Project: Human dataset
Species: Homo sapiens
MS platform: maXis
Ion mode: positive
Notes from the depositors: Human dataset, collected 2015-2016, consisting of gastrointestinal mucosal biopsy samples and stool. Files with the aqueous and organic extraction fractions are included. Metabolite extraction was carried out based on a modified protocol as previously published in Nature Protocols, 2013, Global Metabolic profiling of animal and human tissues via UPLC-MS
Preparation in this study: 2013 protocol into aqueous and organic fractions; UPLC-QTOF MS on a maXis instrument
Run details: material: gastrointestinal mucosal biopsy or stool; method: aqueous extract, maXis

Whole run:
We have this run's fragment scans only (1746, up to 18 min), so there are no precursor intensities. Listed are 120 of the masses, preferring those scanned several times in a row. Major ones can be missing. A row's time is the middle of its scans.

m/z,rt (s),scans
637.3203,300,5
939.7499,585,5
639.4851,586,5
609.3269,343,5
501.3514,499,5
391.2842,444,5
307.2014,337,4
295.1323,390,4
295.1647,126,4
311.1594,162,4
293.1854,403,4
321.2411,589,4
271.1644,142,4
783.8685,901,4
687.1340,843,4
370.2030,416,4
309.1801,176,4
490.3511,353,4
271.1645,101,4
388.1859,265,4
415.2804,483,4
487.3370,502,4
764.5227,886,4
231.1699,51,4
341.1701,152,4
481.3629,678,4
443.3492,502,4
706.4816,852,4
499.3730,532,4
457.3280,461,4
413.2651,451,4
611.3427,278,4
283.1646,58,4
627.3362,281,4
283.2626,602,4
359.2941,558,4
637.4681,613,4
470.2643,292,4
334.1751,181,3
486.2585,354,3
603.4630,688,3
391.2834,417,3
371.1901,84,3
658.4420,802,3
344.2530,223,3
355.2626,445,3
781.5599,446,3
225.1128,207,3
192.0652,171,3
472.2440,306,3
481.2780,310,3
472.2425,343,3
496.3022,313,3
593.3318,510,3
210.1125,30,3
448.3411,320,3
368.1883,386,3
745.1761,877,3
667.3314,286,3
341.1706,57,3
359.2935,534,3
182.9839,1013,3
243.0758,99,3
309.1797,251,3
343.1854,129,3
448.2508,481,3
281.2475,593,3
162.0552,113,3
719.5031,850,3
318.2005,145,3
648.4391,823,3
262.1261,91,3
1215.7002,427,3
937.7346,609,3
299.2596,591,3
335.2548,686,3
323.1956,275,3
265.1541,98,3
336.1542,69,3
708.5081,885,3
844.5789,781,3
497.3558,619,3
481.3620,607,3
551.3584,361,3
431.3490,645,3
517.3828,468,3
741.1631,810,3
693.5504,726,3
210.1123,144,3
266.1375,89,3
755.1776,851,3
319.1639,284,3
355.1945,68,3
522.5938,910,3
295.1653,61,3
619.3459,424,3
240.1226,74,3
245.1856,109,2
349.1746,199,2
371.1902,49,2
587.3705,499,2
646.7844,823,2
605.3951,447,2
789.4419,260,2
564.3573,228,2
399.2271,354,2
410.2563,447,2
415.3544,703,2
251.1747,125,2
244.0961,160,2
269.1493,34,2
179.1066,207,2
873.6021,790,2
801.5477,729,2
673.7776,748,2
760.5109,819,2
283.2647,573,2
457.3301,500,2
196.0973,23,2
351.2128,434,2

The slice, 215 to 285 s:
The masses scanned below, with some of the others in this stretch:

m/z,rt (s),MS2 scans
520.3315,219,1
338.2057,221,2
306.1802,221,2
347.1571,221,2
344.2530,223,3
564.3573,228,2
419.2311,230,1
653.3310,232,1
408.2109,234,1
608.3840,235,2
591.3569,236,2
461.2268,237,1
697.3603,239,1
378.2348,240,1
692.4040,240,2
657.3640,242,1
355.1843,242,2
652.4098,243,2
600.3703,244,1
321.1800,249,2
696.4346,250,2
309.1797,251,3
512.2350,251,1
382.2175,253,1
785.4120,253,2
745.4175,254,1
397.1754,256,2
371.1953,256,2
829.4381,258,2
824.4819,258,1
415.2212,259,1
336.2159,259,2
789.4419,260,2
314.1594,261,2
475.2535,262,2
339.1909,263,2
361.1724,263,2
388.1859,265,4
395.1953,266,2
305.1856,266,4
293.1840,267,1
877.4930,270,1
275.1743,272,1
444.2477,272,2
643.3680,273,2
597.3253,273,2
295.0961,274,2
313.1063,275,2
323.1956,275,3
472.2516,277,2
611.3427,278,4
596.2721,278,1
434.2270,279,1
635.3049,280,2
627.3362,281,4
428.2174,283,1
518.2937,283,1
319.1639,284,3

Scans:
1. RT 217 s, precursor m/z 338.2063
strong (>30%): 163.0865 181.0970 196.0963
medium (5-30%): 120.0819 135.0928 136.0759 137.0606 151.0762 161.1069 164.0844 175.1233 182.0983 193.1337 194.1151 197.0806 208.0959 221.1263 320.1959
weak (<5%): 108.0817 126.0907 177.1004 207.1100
Tentative composition C17H28N3O4+.
Peak assignments: 320.1959 C17H26N3O3+ (loss of H2O) | 208.0959 C11H14NO3+ | 197.0806 C10H13O4+ | 196.0963 C10H14NO3+ | 193.1337 C11H17N2O+ | 181.0970 C9H13N2O2+ | 175.1233 C11H15N2+ | 163.0865 C9H11N2O+ | 161.1069 C10H13N2+ | 136.0759 C8H10NO+ | 126.0907 C7H12NO+

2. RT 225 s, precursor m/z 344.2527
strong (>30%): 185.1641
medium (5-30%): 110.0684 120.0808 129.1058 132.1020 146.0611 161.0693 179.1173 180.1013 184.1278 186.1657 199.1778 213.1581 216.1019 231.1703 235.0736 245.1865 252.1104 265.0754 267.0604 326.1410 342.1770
Likely formula C17H33N3O4 ([M+H]+, ion C17H34N3O4+).
Ranked candidates for C17H33N3O4 [M+H]+: Val-Ile-Ile, CCC(C)C(NC(=O)C(NC(=O)C(N)C(C)C)C(C)CC)C(=O)O 13% | Val-Ile-Leu, CCC(C)C(NC(=O)C(N)C(C)C)C(=O)NC(CC(C)C)C(=O)O 9% | Ile-Val-Leu, CCC(C)C(N)C(=O)NC(C(=O)NC(CC(C)C)C(=O)O)C(C)C 9% | Leu-Val-Ile, CCC(C)C(NC(=O)C(NC(=O)C(N)CC(C)C)C(C)C)C(=O)O 7% | Val-Leu-Ile, CCC(C)C(NC(=O)C(CC(C)C)NC(=O)C(N)C(C)C)C(=O)O 6% | none of these 56%
Peak assignments: 245.1865 C12H25N2O3+ (loss of C5H9NO) | 231.1703 C11H23N2O3+ | 185.1641 C10H21N2O+ | 180.1013 C10H14NO2+ | 179.1173 C10H15N2O+ | 132.1020 C6H14NO2+ | 120.0808 C8H10N+

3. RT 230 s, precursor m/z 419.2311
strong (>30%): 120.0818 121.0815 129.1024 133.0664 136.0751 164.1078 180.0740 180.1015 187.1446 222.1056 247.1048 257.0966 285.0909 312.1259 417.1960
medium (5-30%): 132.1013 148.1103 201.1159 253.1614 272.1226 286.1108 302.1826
By mass alone: 129.1024 C6H13N2O+. Formula: undetermined. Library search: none.

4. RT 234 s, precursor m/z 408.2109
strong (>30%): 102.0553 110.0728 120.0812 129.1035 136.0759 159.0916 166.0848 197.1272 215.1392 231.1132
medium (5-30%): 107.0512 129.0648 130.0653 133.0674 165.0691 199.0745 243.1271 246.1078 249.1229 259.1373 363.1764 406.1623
Ion formula C20H30N3O6+; adduct and structure open.
Ranked candidates for C20H29N3O6 [M+H]+: Glu-Ile-Phe, CCC(C)C(NC(=O)C(N)CCC(=O)O)C(=O)NC(Cc1ccccc1)C(=O)O 15% | none of these 85%
Peak assignments: 249.1229 C13H17N2O3+ | 246.1078 C9H16N3O5+ | 231.1132 C13H15N2O2+ | 215.1392 C10H19N2O3+ | 199.0745 C13H11O2+ | 165.0691 C13H9+ | 159.0916 C10H11N2+ | 136.0759 C8H10NO+ | 130.0653 C9H8N+ | 129.0648 C5H9N2O2+ | 120.0812 C8H10N+ | 102.0553 C4H8NO2+

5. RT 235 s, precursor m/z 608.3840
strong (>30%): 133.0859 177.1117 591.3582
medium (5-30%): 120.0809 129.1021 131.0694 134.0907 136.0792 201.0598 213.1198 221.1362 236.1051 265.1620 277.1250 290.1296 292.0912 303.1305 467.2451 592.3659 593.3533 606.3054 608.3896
[M+NH4]+ of C26H54O14: HO-PEG13-OH, OCCOCCOCCOCCOCCOCCOCCOCCOCCOCCOCCOCCOCCO. Class: Organooxygen compounds.
Ranked candidates for C26H54O14 [M+NH4]+: HO-PEG13-OH, OCCOCCOCCOCCOCCOCCOCCOCCOCCOCCOCCOCCOCCO 99% | none of these 1%
Peak assignments: 608.3896 C26H58NO14+ (precursor) | 591.3582 C26H55O14+ (loss of NH3) | 201.0598 C5H13O8+ | 177.1117 C8H17O4+ (*CCOCCOCCOCCO) | 133.0859 C6H13O3+ (*CCOCCOCCO) | 131.0694 C6H11O3+

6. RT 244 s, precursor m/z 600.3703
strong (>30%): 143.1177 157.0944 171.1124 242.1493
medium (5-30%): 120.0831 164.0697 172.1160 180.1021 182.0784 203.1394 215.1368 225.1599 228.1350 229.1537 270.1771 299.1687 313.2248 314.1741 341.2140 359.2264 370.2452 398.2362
Likely formula C27H49N7O8 ([M+H]+, ion C27H50N7O8+).
Peak assignments: 398.2362 C13H32N7O7+ | 370.2452 C17H32N5O4+ | 359.2264 C14H29N7O4+• | 341.2140 C11H29N6O6+ | 314.1741 C19H24NO3+ | 270.1771 C8H24N5O5+ | 242.1493 C11H20N3O3+ | 229.1537 C11H21N2O3+ | 225.1599 C12H21N2O2+ | 203.1394 C9H19N2O3+ | 180.1021 C10H14NO2+ | 171.1124 C8H15N2O2+ | 164.0697 C9H10NO2+ | 143.1177 C7H15N2O+

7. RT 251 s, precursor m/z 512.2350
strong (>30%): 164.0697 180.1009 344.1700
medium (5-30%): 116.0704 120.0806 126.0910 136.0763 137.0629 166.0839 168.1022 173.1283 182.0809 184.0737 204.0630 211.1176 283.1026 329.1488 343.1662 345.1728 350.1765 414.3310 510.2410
By mass alone: 173.1283 C8H17N2O2+, 168.1022 C9H14NO2+, 126.0910 C7H12NO+, 120.0806 C8H10N+, 116.0704 C5H10NO2+. Formula: undetermined. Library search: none.

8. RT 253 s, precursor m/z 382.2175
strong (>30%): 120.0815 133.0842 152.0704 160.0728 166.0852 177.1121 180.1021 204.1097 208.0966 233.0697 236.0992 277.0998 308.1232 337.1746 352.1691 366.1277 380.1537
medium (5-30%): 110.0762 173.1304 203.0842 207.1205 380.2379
By mass alone: 152.0704 C8H10NO2+. Formula: undetermined. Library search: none.

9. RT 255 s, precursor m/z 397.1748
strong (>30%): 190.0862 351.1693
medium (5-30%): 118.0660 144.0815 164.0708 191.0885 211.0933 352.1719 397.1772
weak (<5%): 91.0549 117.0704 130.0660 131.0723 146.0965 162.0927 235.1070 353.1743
Level 3: C22H24N2O5 | [M+H]+ | Benazeprilat or isomer | O=C(O)CN1C(=O)C(NC(CCc2ccccc2)C(=O)O)CCc2ccccc21.
Peak assignments: 397.1772 C22H25N2O5+ (precursor) | 351.1693 C21H23N2O3+ (loss of CH2O2) | 235.1070 C12H15N2O3+ | 190.0862 C11H12NO2+ | 164.0708 C9H10NO2+ | 146.0965 C10H12N+ | 144.0815 C10H10N+ | 118.0660 C8H8N+ | 117.0704 C9H9+ | 91.0549 C7H7+

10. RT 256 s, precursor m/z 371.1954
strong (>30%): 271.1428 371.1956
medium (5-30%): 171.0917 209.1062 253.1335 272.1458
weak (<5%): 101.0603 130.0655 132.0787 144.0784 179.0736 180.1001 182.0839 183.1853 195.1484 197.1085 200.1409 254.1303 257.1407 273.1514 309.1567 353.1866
Ion formula C21H27N2O4+; adduct and structure open.
Peak assignments: 371.1956 C21H27N2O4+ (precursor) | 353.1866 C21H25N2O3+ (loss of H2O) | 271.1428 C16H19N2O2+ | 253.1335 C16H17N2O+ | 209.1062 C14H13N2+ | 195.1484 C11H19N2O+ | 171.0917 C11H11N2+ | 101.0603 C5H9O2+

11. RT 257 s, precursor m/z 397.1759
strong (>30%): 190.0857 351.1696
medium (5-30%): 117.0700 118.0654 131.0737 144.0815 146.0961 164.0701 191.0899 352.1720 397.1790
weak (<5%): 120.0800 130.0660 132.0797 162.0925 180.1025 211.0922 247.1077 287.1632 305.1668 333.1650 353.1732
Formula C22H24N2O5, ion [M+H]+. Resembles Benazeprilat (O=C(O)CN1C(=O)C(NC(CCc2ccccc2)C(=O)O)CCc2ccccc21) but not peak for peak; possibly an isomer.
Peak assignments: 397.1790 C22H25N2O5+ (precursor) | 351.1696 C21H23N2O3+ (loss of CH2O2) | 247.1077 C13H15N2O3+ | 190.0857 C11H12NO2+ | 164.0701 C9H10NO2+ | 146.0961 C10H12N+ | 144.0815 C10H10N+ | 120.0800 C8H10N+ | 118.0654 C8H8N+ | 117.0700 C9H9+

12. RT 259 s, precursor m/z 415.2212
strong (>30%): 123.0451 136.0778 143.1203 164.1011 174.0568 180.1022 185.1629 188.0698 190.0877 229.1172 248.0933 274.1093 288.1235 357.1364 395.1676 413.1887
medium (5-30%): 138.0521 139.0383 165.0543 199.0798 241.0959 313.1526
Likely formula C23H30N2O5 ([M+H]+, ion C23H31N2O5+).

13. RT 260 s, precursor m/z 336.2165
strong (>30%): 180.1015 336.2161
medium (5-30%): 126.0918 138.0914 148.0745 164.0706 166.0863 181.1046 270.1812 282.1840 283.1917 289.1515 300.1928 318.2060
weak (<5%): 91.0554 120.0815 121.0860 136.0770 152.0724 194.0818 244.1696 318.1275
Likely formula C19H29NO4 ([M+H]+, ion C19H30NO4+).
Peak assignments: 336.2161 C19H30NO4+ (precursor) | 318.2060 C19H28NO3+ (loss of H2O) | 282.1840 C19H24NO+ (loss of 3 H2O) | 194.0818 C10H12NO3+ | 180.1015 C10H14NO2+ | 166.0863 C9H12NO2+ | 164.0706 C9H10NO2+ | 148.0745 C9H10NO+ | 138.0914 C8H12NO+ | 126.0918 C7H12NO+ | 120.0815 C8H10N+

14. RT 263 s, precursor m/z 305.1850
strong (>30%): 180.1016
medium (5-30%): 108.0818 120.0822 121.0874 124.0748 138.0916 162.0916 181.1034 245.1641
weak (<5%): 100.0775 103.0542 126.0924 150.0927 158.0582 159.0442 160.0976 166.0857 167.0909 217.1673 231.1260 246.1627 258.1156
Ion formula C17H25N2O3+; adduct and structure open.
Peak assignments: 245.1641 C15H21N2O+ (loss of C2H4O2) | 180.1016 C10H14NO2+ | 166.0857 C9H12NO2+ | 162.0916 C10H12NO+ | 159.0442 C10H7O2+ | 138.0916 C8H12NO+ | 124.0748 C7H10NO+

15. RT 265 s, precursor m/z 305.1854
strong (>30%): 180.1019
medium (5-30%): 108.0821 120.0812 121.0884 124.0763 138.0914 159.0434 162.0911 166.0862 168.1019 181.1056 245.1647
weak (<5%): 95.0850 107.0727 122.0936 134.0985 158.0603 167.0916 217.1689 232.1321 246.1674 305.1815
Ion formula C17H25N2O3+; adduct and structure open.
Peak assignments: 245.1647 C15H21N2O+ (loss of C2H4O2) | 180.1019 C10H14NO2+ | 168.1019 C9H14NO2+ | 166.0862 C9H12NO2+ | 162.0911 C10H12NO+ | 159.0434 C10H7O2+ | 158.0603 C10H8NO+ | 138.0914 C8H12NO+ | 124.0763 C7H10NO+ | 121.0884 C8H11N+• | 120.0812 C8H10N+

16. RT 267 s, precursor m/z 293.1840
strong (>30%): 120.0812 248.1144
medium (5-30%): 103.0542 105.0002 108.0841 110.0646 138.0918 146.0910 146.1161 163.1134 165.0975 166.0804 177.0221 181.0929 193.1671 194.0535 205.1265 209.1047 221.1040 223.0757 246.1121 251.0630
Tentative composition C16H25N2O3+. A better scan would help confirm this. Much of the strong signal is not assigned to this ion.

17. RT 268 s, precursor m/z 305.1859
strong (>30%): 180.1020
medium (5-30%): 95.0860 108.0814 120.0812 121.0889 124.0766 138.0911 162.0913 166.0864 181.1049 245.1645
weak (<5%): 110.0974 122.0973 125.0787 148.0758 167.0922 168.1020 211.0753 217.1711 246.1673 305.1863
Ion formula C17H25N2O3+; adduct and structure open.
Peak assignments: 305.1863 C17H25N2O3+ (precursor) | 245.1645 C15H21N2O+ (loss of C2H4O2) | 180.1020 C10H14NO2+ | 166.0864 C9H12NO2+ | 162.0913 C10H12NO+ | 138.0911 C8H12NO+ | 121.0889 C8H11N+• | 120.0812 C8H10N+ | 108.0814 C7H10N+ | 95.0860 C7H11+

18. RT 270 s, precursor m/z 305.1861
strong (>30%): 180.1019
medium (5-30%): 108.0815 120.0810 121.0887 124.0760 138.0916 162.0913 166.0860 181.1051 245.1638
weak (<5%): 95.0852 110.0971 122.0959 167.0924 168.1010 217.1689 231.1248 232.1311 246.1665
Ion formula C17H25N2O3+; adduct and structure open.
Peak assignments: 245.1638 C15H21N2O+ (loss of C2H4O2) | 180.1019 C10H14NO2+ | 166.0860 C9H12NO2+ | 162.0913 C10H12NO+ | 138.0916 C8H12NO+ | 124.0760 C7H10NO+ | 120.0810 C8H10N+ | 108.0815 C7H10N+

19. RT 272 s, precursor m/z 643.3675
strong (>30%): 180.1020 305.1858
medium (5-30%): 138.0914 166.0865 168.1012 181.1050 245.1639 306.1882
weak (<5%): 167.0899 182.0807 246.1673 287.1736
By mass alone: 166.0865 C9H12NO2+, 138.0914 C8H12NO+. Formula: undetermined. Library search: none.

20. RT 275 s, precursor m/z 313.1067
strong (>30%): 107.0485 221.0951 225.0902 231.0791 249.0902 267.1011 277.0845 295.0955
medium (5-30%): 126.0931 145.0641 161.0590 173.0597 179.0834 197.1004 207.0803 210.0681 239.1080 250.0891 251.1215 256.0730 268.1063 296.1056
Likely formula C18H16O5 ([M+H]+, ion C18H17O5+).
Peak assignments: 295.0955 C18H15O4+ (loss of H2O) | 277.0845 C18H13O3+ (loss of 2 H2O) | 267.1011 C17H15O3+ (loss of CH2O2) | 256.0730 C15H12O4+• | 249.0902 C17H13O2+ (loss of CH2O2 + H2O) | 225.0902 C15H13O2+ (loss of C3H4O3) | 221.0951 C16H13O+ (loss of C2H4O4) | 210.0681 C14H10O2+• | 207.0803 C15H11O+ | 173.0597 C11H9O2+ | 161.0590 C10H9O2+ | 145.0641 C10H9O+ | 107.0485 C7H7O+

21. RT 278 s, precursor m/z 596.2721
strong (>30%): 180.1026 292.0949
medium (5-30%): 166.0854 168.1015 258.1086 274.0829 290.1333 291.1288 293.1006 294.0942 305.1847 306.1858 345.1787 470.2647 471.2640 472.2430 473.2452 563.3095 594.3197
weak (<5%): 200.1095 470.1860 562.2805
Tentative composition C35H38N3O6+.
Peak assignments: 471.2640 C30H35N2O3+ | 305.1847 C17H25N2O3+ | 292.0949 C15H16O6+• | 290.1333 C11H20N3O6+ | 274.0829 C13H12N3O4+ | 258.1086 C10H16N3O5+ | 180.1026 C10H14NO2+ | 168.1015 C9H14NO2+ | 166.0854 C9H12NO2+

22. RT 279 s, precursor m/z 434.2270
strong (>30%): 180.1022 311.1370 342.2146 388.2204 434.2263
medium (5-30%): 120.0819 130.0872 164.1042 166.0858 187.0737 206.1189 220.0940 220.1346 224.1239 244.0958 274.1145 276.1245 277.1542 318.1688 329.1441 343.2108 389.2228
Formula: undetermined. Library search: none.

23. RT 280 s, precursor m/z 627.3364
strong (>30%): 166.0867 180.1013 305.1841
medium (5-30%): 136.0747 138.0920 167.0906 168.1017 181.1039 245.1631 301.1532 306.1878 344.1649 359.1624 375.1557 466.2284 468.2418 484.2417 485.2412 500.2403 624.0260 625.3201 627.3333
Likely formula C33H46N4O8 ([M+H]+, ion C33H47N4O8+). Class: Tetrapyrroles and derivatives.
Peak assignments: 627.3333 C33H47N4O8+ (precursor) | 485.2412 C30H33N2O4+ | 484.2417 C26H34N3O6+ | 468.2418 C30H32N2O3+• | 375.1557 C19H23N2O6+ | 344.1649 C23H22NO2+ | 301.1532 C17H21N2O3+ | 180.1013 C10H14NO2+ | 168.1017 C9H14NO2+ | 166.0867 C9H12NO2+ | 138.0920 C8H12NO+ | 136.0747 C8H10NO+

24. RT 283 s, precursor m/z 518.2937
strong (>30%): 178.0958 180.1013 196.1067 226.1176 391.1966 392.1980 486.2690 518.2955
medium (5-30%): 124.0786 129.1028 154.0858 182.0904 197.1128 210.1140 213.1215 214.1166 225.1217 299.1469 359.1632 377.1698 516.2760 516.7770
Neutral losses: CH4O to 486.2690. By mass alone: 129.1028 C6H13N2O+. Formula: undetermined. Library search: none.

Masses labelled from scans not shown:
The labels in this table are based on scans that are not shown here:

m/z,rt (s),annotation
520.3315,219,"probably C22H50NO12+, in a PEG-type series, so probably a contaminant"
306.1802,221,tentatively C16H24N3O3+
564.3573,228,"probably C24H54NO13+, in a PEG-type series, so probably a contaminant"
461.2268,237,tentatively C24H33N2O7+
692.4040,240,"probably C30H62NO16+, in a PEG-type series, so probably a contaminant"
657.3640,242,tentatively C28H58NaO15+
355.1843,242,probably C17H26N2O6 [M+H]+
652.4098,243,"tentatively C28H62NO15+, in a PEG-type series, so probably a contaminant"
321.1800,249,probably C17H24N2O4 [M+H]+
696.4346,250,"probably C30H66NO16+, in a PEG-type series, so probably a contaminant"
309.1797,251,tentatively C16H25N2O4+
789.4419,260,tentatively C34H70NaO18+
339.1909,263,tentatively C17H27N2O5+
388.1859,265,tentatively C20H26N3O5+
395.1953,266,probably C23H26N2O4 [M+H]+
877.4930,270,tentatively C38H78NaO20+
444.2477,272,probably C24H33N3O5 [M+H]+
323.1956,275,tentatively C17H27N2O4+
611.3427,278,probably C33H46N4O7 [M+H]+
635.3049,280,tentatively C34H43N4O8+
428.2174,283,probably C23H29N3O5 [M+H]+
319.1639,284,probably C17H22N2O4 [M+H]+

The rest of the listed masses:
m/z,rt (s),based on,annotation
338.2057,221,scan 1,tentatively C17H28N3O4+
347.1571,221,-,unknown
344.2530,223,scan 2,probably C17H33N3O4 [M+H]+
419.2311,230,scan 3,unknown
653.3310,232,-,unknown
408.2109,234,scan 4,C20H30N3O6+
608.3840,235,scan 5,"HO-PEG13-OH, C26H54O14 [M+NH4]+, usually a lab contaminant"
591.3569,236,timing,"probably [M+H]+ of the molecule that gives 608.3840 (HO-PEG13-OH), usually a lab contaminant"
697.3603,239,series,"likely a PEG-type polymer or detergent, in a series 44.026 Da apart in neutral mass"
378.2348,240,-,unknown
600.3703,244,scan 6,probably C27H49N7O8 [M+H]+
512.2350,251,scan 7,unknown
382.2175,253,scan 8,unknown
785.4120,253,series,"likely a PEG-type polymer or detergent, in a series 44.026 Da apart in neutral mass"
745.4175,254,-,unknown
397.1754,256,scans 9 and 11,"tentatively Benazeprilat or an isomer, C22H24N2O5 [M+H]+"
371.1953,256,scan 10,C21H27N2O4+
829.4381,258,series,"likely a PEG-type polymer or detergent, in a series 44.026 Da apart in neutral mass"
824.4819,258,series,"likely a PEG-type polymer or detergent, in a series 44.026 Da apart in neutral mass"
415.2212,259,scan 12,probably C23H30N2O5 [M+H]+
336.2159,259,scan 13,probably C19H29NO4 [M+H]+
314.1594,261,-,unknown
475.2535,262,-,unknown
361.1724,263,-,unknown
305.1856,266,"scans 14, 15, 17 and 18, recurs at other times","C17H25N2O3+ (perhaps background, or a peak's tail)"
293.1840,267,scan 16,tentatively C16H25N2O3+ (the spectrum may be mixed)
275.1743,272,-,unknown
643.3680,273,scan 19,unknown
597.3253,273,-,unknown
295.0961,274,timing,probably [M+H-H2O]+ of the molecule that gives 313.1063 (C18H16O5)
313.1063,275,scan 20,probably C18H16O5 [M+H]+
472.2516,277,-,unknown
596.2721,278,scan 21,tentatively C35H38N3O6+
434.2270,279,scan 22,unknown
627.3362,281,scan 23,probably C33H46N4O8 [M+H]+
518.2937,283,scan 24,unknown

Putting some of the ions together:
- At 235 s, 2 masses probably come from one molecule, HO-PEG13-OH (C26H54O14), usually a lab contaminant: 608.3840 [M+NH4]+ and 591.3569 [M+H]+.
- At 275 s, 2 masses probably come from one molecule, C18H16O5: 313.1063 [M+H]+ and 295.0961 [M+H-H2O]+.